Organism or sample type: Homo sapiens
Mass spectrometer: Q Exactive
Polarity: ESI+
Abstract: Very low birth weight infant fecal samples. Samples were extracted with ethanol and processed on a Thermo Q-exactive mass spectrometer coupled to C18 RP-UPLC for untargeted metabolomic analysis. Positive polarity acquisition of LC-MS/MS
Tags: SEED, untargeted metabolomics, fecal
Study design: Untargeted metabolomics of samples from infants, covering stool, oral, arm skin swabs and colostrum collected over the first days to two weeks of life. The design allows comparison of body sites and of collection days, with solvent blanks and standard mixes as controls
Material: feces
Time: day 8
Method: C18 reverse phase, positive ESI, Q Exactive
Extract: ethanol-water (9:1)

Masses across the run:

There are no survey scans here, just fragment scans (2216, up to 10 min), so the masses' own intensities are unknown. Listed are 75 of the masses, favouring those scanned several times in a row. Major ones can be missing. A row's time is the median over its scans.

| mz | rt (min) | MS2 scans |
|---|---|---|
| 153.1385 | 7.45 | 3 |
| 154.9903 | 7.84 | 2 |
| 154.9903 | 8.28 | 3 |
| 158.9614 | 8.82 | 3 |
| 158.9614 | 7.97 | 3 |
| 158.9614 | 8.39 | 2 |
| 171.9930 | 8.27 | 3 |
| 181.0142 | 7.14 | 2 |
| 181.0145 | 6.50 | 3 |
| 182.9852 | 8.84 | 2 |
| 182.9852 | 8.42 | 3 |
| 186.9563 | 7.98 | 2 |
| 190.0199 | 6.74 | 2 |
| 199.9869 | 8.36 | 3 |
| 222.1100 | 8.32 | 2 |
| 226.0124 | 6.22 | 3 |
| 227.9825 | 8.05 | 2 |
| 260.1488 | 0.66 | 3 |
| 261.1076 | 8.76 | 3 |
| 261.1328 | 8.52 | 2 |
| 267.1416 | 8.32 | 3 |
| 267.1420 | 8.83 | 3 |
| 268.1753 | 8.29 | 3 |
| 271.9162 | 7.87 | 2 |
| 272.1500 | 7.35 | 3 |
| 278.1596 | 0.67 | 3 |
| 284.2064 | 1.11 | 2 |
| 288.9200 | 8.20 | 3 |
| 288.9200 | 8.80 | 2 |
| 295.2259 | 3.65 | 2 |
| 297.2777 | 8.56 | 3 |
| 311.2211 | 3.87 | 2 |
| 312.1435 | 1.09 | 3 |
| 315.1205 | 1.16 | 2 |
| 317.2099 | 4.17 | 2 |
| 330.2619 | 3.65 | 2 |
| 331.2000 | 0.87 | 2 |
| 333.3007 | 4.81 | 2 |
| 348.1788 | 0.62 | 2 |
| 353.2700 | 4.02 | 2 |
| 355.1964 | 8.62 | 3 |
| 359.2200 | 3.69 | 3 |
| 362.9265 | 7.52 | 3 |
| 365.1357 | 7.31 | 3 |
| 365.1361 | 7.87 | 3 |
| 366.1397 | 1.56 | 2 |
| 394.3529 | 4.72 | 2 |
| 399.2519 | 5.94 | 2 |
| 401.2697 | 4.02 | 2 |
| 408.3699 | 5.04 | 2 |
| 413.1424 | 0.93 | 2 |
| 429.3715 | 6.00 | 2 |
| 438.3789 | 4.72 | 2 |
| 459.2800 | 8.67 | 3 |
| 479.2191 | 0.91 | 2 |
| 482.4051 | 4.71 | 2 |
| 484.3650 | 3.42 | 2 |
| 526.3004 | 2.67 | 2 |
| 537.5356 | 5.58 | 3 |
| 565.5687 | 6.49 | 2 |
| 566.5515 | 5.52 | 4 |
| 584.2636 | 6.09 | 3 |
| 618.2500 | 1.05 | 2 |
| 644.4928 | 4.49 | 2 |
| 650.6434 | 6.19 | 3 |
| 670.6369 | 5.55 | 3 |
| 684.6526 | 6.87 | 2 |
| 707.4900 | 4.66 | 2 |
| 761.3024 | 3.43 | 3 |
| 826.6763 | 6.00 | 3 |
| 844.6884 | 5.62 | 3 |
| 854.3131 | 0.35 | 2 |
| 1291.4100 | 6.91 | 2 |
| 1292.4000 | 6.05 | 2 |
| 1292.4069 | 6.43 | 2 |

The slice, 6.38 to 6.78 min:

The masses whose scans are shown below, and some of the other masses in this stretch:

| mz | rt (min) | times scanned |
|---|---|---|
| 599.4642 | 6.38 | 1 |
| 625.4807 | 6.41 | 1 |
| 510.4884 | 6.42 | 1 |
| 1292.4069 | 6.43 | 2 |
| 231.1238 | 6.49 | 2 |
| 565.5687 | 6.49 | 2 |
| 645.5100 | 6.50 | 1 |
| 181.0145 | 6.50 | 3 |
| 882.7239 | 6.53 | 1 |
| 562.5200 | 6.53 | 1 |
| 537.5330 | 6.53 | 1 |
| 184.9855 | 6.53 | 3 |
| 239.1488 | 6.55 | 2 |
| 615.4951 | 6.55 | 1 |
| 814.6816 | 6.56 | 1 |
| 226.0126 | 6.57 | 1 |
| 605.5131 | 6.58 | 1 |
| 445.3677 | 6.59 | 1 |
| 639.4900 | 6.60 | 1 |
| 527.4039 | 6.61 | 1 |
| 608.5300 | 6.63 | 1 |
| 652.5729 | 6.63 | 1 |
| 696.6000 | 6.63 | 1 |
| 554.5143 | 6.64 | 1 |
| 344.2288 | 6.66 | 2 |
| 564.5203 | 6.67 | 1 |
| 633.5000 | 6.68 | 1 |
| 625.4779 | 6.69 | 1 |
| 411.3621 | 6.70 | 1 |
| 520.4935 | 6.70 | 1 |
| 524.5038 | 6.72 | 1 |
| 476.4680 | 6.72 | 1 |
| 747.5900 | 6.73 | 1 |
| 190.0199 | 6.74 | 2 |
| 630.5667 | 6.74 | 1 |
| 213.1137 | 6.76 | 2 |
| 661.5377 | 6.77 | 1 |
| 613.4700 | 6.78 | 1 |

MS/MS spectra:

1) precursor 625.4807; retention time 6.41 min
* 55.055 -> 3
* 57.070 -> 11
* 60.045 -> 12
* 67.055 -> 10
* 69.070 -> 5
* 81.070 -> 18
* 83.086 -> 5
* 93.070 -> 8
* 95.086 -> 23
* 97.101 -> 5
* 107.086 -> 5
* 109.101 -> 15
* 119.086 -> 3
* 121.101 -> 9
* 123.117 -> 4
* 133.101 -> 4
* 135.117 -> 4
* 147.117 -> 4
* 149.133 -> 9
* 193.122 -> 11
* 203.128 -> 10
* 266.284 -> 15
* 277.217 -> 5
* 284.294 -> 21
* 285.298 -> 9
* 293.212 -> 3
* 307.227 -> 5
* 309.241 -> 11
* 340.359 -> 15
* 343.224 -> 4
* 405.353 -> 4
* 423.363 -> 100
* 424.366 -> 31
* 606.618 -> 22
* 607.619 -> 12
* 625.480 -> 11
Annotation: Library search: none. No confident formula. By mass alone: 149.133 C11H17+, 121.101 C9H13+, 109.101 C8H13+, 95.086 C7H11+, 93.070 C7H9+, 81.070 C6H9+, 69.070 C5H9+, 67.055 C5H7+, 60.045 C2H6NO+, 57.070 C4H9+.

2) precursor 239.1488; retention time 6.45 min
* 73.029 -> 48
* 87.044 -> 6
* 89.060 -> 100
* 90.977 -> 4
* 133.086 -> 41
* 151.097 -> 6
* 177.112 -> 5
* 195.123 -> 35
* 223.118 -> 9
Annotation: [M+H]+ of C10H22O6, probably pentaethylene glycol, OCCOCCOCCOCCOCCO. Likely class: Organooxygen compounds.
Candidates for C10H22O6 [M+H]+, with the chance of each:
  88% pentaethylene glycol, OCCOCCOCCOCCOCCO
  12% something else
Fragment ions:
  m/z 223.118 C9H19O6+ (CH4 lost)
  m/z 195.123 C8H19O5+ (C2H4O lost)
  m/z 177.112 C8H17O4+ (piece *CCOCCOCCOCCO)
  m/z 151.097 C6H15O4+ (piece *OCCOCCOCCO)
  m/z 133.086 C6H13O3+ (piece *CCOCCOCCO)
  m/z 89.060 C4H9O2+ (piece *CCOCCO)
  m/z 87.044 C4H7O2+
  m/z 73.029 C3H5O2+

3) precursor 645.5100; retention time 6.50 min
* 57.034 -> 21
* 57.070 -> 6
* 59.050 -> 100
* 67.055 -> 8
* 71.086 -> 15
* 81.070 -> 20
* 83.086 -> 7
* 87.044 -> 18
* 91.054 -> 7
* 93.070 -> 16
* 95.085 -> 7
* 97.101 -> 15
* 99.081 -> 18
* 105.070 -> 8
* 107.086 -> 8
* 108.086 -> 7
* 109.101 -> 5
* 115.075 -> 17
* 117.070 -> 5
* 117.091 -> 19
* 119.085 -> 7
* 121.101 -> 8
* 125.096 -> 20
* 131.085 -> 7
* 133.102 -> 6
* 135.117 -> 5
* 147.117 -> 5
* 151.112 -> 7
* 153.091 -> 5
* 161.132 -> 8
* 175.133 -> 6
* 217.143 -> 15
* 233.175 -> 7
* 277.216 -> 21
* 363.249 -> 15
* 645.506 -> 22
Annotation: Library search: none. Tentative formulas, best first: C40H69O6+ 0.49. By mass alone: 161.132 C12H17+, 135.117 C10H15+, 133.102 C10H13+, 131.085 C10H11+, 121.101 C9H13+, 119.085 C9H11+, 117.070 C9H9+, 109.101 C8H13+, 107.086 C8H11+, 105.070 C8H9+, 97.101 C7H13+, 95.085 C7H11+, 93.070 C7H9+, 91.054 C7H7+, 87.044 C4H7O2+, 83.086 C6H11+, 81.070 C6H9+, 71.086 C5H11+, 67.055 C5H7+, 59.050 C3H7O+, 57.070 C4H9+, 57.034 C3H5O+.

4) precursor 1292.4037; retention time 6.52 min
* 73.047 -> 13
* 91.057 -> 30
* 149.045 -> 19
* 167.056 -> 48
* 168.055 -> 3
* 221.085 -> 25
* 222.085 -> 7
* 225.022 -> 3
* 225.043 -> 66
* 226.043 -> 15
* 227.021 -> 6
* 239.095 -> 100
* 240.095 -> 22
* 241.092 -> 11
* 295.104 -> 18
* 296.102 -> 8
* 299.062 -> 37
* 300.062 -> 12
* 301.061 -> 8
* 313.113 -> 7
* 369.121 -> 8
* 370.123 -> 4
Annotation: Reads as siloxane background ion.

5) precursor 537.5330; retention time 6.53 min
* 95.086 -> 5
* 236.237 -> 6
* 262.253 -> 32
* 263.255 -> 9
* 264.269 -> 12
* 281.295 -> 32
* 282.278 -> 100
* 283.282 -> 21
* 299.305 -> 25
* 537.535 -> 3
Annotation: Ion C34H69N2O2+, likely [M+H]+ of C34H68N2O2; structure open.
Candidates for C34H68N2O2 [M+H]+, with the chance of each:
  45% N-[2-(hexadecanoylamino)ethyl]hexadecanamide, CCCCCCCCCCCCCCCC(=O)NCCNC(=O)CCCCCCCCCCCCCCC
  4% 2-hexyl-N-[2-(2-hexyldecanoylamino)ethyl]decanamide, CCCCCCCCC(CCCCCC)C(=O)NCCNC(=O)C(CCCCCC)CCCCCCCC
  51% something else
Fragment ions:
  m/z 537.535 C34H69N2O2+ (precursor)
  m/z 299.305 C18H39N2O+
  m/z 282.278 C18H36NO+
  m/z 281.295 C18H37N2+
  m/z 264.269 C18H34N+
  m/z 262.253 C18H32N+
  m/z 236.237 C16H30N+
  m/z 95.086 C7H11+

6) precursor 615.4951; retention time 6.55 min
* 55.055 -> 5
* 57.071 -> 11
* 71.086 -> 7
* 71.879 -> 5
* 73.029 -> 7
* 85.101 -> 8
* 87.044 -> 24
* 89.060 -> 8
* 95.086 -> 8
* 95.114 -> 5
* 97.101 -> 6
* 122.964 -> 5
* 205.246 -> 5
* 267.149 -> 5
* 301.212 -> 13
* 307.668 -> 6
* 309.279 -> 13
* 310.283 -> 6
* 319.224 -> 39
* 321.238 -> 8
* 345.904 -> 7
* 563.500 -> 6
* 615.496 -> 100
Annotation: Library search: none. Tentative formulas, best first: C34H67N2O7+ 0.15. By mass alone: 97.101 C7H13+, 95.086 C7H11+, 89.060 C4H9O2+, 87.044 C4H7O2+, 85.101 C6H13+, 73.029 C3H5O2+, 71.086 C5H11+, 57.071 C4H9+, 55.055 C4H7+. Commonly read as 89.060 (polyethylene glycol unit), though other structures fit.

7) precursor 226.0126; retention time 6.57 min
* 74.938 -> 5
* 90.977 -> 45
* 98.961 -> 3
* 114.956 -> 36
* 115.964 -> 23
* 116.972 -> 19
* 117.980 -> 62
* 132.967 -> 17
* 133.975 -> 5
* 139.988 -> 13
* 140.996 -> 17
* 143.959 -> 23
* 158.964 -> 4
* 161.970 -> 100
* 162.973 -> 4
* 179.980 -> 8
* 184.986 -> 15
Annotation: Reads as inorganic or metal-containing ion.

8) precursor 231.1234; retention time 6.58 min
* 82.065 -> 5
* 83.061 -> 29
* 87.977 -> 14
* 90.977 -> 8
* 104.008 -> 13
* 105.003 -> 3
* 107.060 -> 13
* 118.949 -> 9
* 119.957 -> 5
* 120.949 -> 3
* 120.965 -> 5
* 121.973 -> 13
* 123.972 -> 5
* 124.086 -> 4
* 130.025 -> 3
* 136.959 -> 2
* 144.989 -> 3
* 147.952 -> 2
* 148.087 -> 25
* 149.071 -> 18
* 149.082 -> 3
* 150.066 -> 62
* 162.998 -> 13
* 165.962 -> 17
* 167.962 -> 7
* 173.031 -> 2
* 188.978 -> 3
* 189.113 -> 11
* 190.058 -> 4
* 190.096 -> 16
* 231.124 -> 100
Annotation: Ion formula probably C12H15N4O+. This spectrum alone may not be enough to confirm it.
Fragment ions:
  m/z 231.124 C12H15N4O+ (precursor)
  m/z 190.096 C10H12N3O+ (C2H3N lost)
  m/z 189.113 C10H13N4+ (C2H2O lost)
  m/z 150.066 C7H8N3O+ (C5H7N lost)
  m/z 149.082 C7H9N4+ (C5H6O lost)
  m/z 149.071 C8H9N2O+ (C4H6N2 lost)
  m/z 148.087 C8H10N3+ (C4H5NO lost)
  m/z 124.086 C6H10N3+
  m/z 107.060 C6H7N2+
  m/z 83.061 C4H7N2+
  m/z 82.065 C5H8N+

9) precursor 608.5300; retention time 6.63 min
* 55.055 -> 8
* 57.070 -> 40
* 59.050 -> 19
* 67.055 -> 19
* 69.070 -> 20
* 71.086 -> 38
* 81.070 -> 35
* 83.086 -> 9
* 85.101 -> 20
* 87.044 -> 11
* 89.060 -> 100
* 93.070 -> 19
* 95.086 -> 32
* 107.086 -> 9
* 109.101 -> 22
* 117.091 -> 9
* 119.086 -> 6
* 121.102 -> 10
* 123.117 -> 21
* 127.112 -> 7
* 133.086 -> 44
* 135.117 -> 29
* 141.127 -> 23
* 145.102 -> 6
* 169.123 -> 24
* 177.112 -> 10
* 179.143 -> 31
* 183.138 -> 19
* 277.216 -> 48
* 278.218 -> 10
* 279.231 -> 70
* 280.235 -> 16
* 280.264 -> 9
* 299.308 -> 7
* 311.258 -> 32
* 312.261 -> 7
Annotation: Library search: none. No confident formula. By mass alone: 145.102 C11H13+, 135.117 C10H15+, 123.117 C9H15+, 121.102 C9H13+, 119.086 C9H11+, 109.101 C8H13+, 107.086 C8H11+, 95.086 C7H11+, 93.070 C7H9+, 89.060 C4H9O2+, 87.044 C4H7O2+, 85.101 C6H13+, 83.086 C6H11+, 81.070 C6H9+, 71.086 C5H11+, 69.070 C5H9+, 67.055 C5H7+, 59.050 C3H7O+, 57.070 C4H9+, 55.055 C4H7+. Commonly read as 89.060 (polyethylene glycol unit), though other structures fit.

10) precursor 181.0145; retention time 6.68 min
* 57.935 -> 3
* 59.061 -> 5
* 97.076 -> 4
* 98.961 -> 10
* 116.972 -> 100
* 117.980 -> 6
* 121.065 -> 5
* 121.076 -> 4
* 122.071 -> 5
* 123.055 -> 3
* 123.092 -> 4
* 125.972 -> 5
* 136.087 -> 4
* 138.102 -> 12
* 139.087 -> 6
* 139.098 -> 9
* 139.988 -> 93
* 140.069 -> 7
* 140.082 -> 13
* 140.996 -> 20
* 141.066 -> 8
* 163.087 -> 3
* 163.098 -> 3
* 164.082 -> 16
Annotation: Probably not a sample metabolite as such: nickel adduct ion, NiC6H9N3+.

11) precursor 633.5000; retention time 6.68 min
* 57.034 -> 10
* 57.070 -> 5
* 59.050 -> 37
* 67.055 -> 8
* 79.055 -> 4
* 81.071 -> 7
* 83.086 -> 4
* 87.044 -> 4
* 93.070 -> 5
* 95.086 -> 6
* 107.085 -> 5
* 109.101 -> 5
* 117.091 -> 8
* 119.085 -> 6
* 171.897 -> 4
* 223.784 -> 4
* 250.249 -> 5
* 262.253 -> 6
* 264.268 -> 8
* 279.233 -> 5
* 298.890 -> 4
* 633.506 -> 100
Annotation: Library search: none. No confident formula. By mass alone: 119.085 C9H11+, 109.101 C8H13+, 107.085 C8H11+, 95.086 C7H11+, 93.070 C7H9+, 87.044 C4H7O2+, 83.086 C6H11+, 81.071 C6H9+, 79.055 C6H7+, 67.055 C5H7+, 59.050 C3H7O+, 57.070 C4H9+, 57.034 C3H5O+.

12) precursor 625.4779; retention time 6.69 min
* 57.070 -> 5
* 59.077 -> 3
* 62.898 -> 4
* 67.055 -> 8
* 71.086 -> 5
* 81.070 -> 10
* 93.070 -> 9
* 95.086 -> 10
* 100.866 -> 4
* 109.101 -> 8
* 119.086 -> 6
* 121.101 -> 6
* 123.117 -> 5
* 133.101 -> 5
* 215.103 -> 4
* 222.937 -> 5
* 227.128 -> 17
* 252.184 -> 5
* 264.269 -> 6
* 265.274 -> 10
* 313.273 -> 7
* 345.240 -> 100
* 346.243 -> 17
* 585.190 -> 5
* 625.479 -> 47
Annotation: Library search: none. Tentative formulas, best first: C35H65N2O7+ 0.20. By mass alone: 133.101 C10H13+, 123.117 C9H15+, 121.101 C9H13+, 119.086 C9H11+, 109.101 C8H13+, 95.086 C7H11+, 93.070 C7H9+, 81.070 C6H9+, 67.055 C5H7+.

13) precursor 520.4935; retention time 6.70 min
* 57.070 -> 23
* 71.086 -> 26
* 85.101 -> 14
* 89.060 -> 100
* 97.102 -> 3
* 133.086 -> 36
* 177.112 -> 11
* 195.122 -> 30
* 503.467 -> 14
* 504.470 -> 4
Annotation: Tentatively 2-[2-[2-(2-docosoxyethoxy)ethoxy]ethoxy]ethanol, CCCCCCCCCCCCCCCCCCCCCCOCCOCCOCCOCCO or a related isomer (C30H62O5, [M+NH4]+).
Fragment ions:
  m/z 503.467 C30H63O5+ (NH3 lost)
  m/z 195.122 C8H19O5+
  m/z 85.101 C6H13+
  m/z 71.086 C5H11+
  m/z 57.070 C4H9+

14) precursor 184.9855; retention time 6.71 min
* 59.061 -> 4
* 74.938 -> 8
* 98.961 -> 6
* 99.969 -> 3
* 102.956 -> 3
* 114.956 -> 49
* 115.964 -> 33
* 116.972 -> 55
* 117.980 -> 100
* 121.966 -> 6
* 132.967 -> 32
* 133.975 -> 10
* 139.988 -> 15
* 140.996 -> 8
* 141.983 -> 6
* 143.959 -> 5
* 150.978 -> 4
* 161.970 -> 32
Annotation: Reads as inorganic or metal-containing ion.

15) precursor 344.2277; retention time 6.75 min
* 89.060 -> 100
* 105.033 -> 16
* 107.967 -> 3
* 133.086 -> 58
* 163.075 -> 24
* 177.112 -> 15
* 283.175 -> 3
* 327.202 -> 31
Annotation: [M+NH4]+ of C14H30O8, probably heptaethylene glycol, OCCOCCOCCOCCOCCOCCOCCO. Likely class: Organooxygen compounds.
Candidates for C14H30O8 [M+NH4]+, with the chance of each:
  87% heptaethylene glycol, OCCOCCOCCOCCOCCOCCOCCO
  13% something else
Fragment ions:
  m/z 327.202 C14H31O8+ (NH3 lost)
  m/z 177.112 C8H17O4+ (piece *CCOCCOCCOCCO)
  m/z 163.075 C10H11O2+
  m/z 133.086 C6H13O3+ (piece *CCOCCOCCO)
  m/z 105.033 C7H5O+
  m/z 89.060 C4H9O2+ (piece *CCOCCO)

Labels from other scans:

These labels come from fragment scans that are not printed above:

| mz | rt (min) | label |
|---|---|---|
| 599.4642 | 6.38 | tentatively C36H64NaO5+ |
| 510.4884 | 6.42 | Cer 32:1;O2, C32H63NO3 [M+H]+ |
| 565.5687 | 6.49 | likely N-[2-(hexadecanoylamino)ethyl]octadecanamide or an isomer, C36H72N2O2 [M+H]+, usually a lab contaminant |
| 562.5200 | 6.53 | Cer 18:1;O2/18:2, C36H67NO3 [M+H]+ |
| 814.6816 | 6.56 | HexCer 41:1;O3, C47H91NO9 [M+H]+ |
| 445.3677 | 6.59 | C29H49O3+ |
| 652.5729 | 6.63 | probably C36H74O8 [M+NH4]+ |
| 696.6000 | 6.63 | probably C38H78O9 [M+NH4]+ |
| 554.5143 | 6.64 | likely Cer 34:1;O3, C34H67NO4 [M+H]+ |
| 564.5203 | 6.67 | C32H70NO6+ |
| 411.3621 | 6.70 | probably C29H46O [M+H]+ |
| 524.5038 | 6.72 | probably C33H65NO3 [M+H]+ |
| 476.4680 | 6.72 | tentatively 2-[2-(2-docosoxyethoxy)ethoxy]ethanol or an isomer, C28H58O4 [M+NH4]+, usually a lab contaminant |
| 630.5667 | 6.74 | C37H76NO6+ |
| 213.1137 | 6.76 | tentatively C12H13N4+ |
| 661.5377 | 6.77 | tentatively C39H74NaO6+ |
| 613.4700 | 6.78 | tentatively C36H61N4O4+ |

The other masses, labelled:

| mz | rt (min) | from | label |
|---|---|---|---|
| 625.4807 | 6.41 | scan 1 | unlabelled |
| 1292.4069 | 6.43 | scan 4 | probably a siloxane background ion |
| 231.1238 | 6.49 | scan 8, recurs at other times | tentatively C12H15N4O+ (perhaps background, or a peak's tail) |
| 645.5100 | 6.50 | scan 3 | unlabelled |
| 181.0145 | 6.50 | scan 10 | probably a nickel adduct ion |
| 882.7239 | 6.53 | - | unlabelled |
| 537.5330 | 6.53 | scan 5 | probably C34H68N2O2 [M+H]+ |
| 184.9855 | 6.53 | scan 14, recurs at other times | probably an inorganic or metal-containing ion (perhaps background, or a peak's tail) |
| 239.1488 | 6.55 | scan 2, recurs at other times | likely pentaethylene glycol, C10H22O6 [M+H]+, usually a lab contaminant (perhaps background, or a peak's tail) |
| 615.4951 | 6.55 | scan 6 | unlabelled |
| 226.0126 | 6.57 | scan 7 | probably an inorganic or metal-containing ion |
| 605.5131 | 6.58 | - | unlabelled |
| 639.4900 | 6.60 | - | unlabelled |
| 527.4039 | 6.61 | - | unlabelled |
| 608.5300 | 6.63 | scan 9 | unlabelled |
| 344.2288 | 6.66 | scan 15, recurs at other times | likely heptaethylene glycol, C14H30O8 [M+NH4]+, usually a lab contaminant (perhaps background, or a peak's tail) |
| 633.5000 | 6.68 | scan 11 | unlabelled |
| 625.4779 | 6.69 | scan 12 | unlabelled |
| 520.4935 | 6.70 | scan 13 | tentatively 2-[2-[2-(2-docosoxyethoxy)ethoxy]ethoxy]ethanol or an isomer, C30H62O5 [M+NH4]+, usually a lab contaminant |
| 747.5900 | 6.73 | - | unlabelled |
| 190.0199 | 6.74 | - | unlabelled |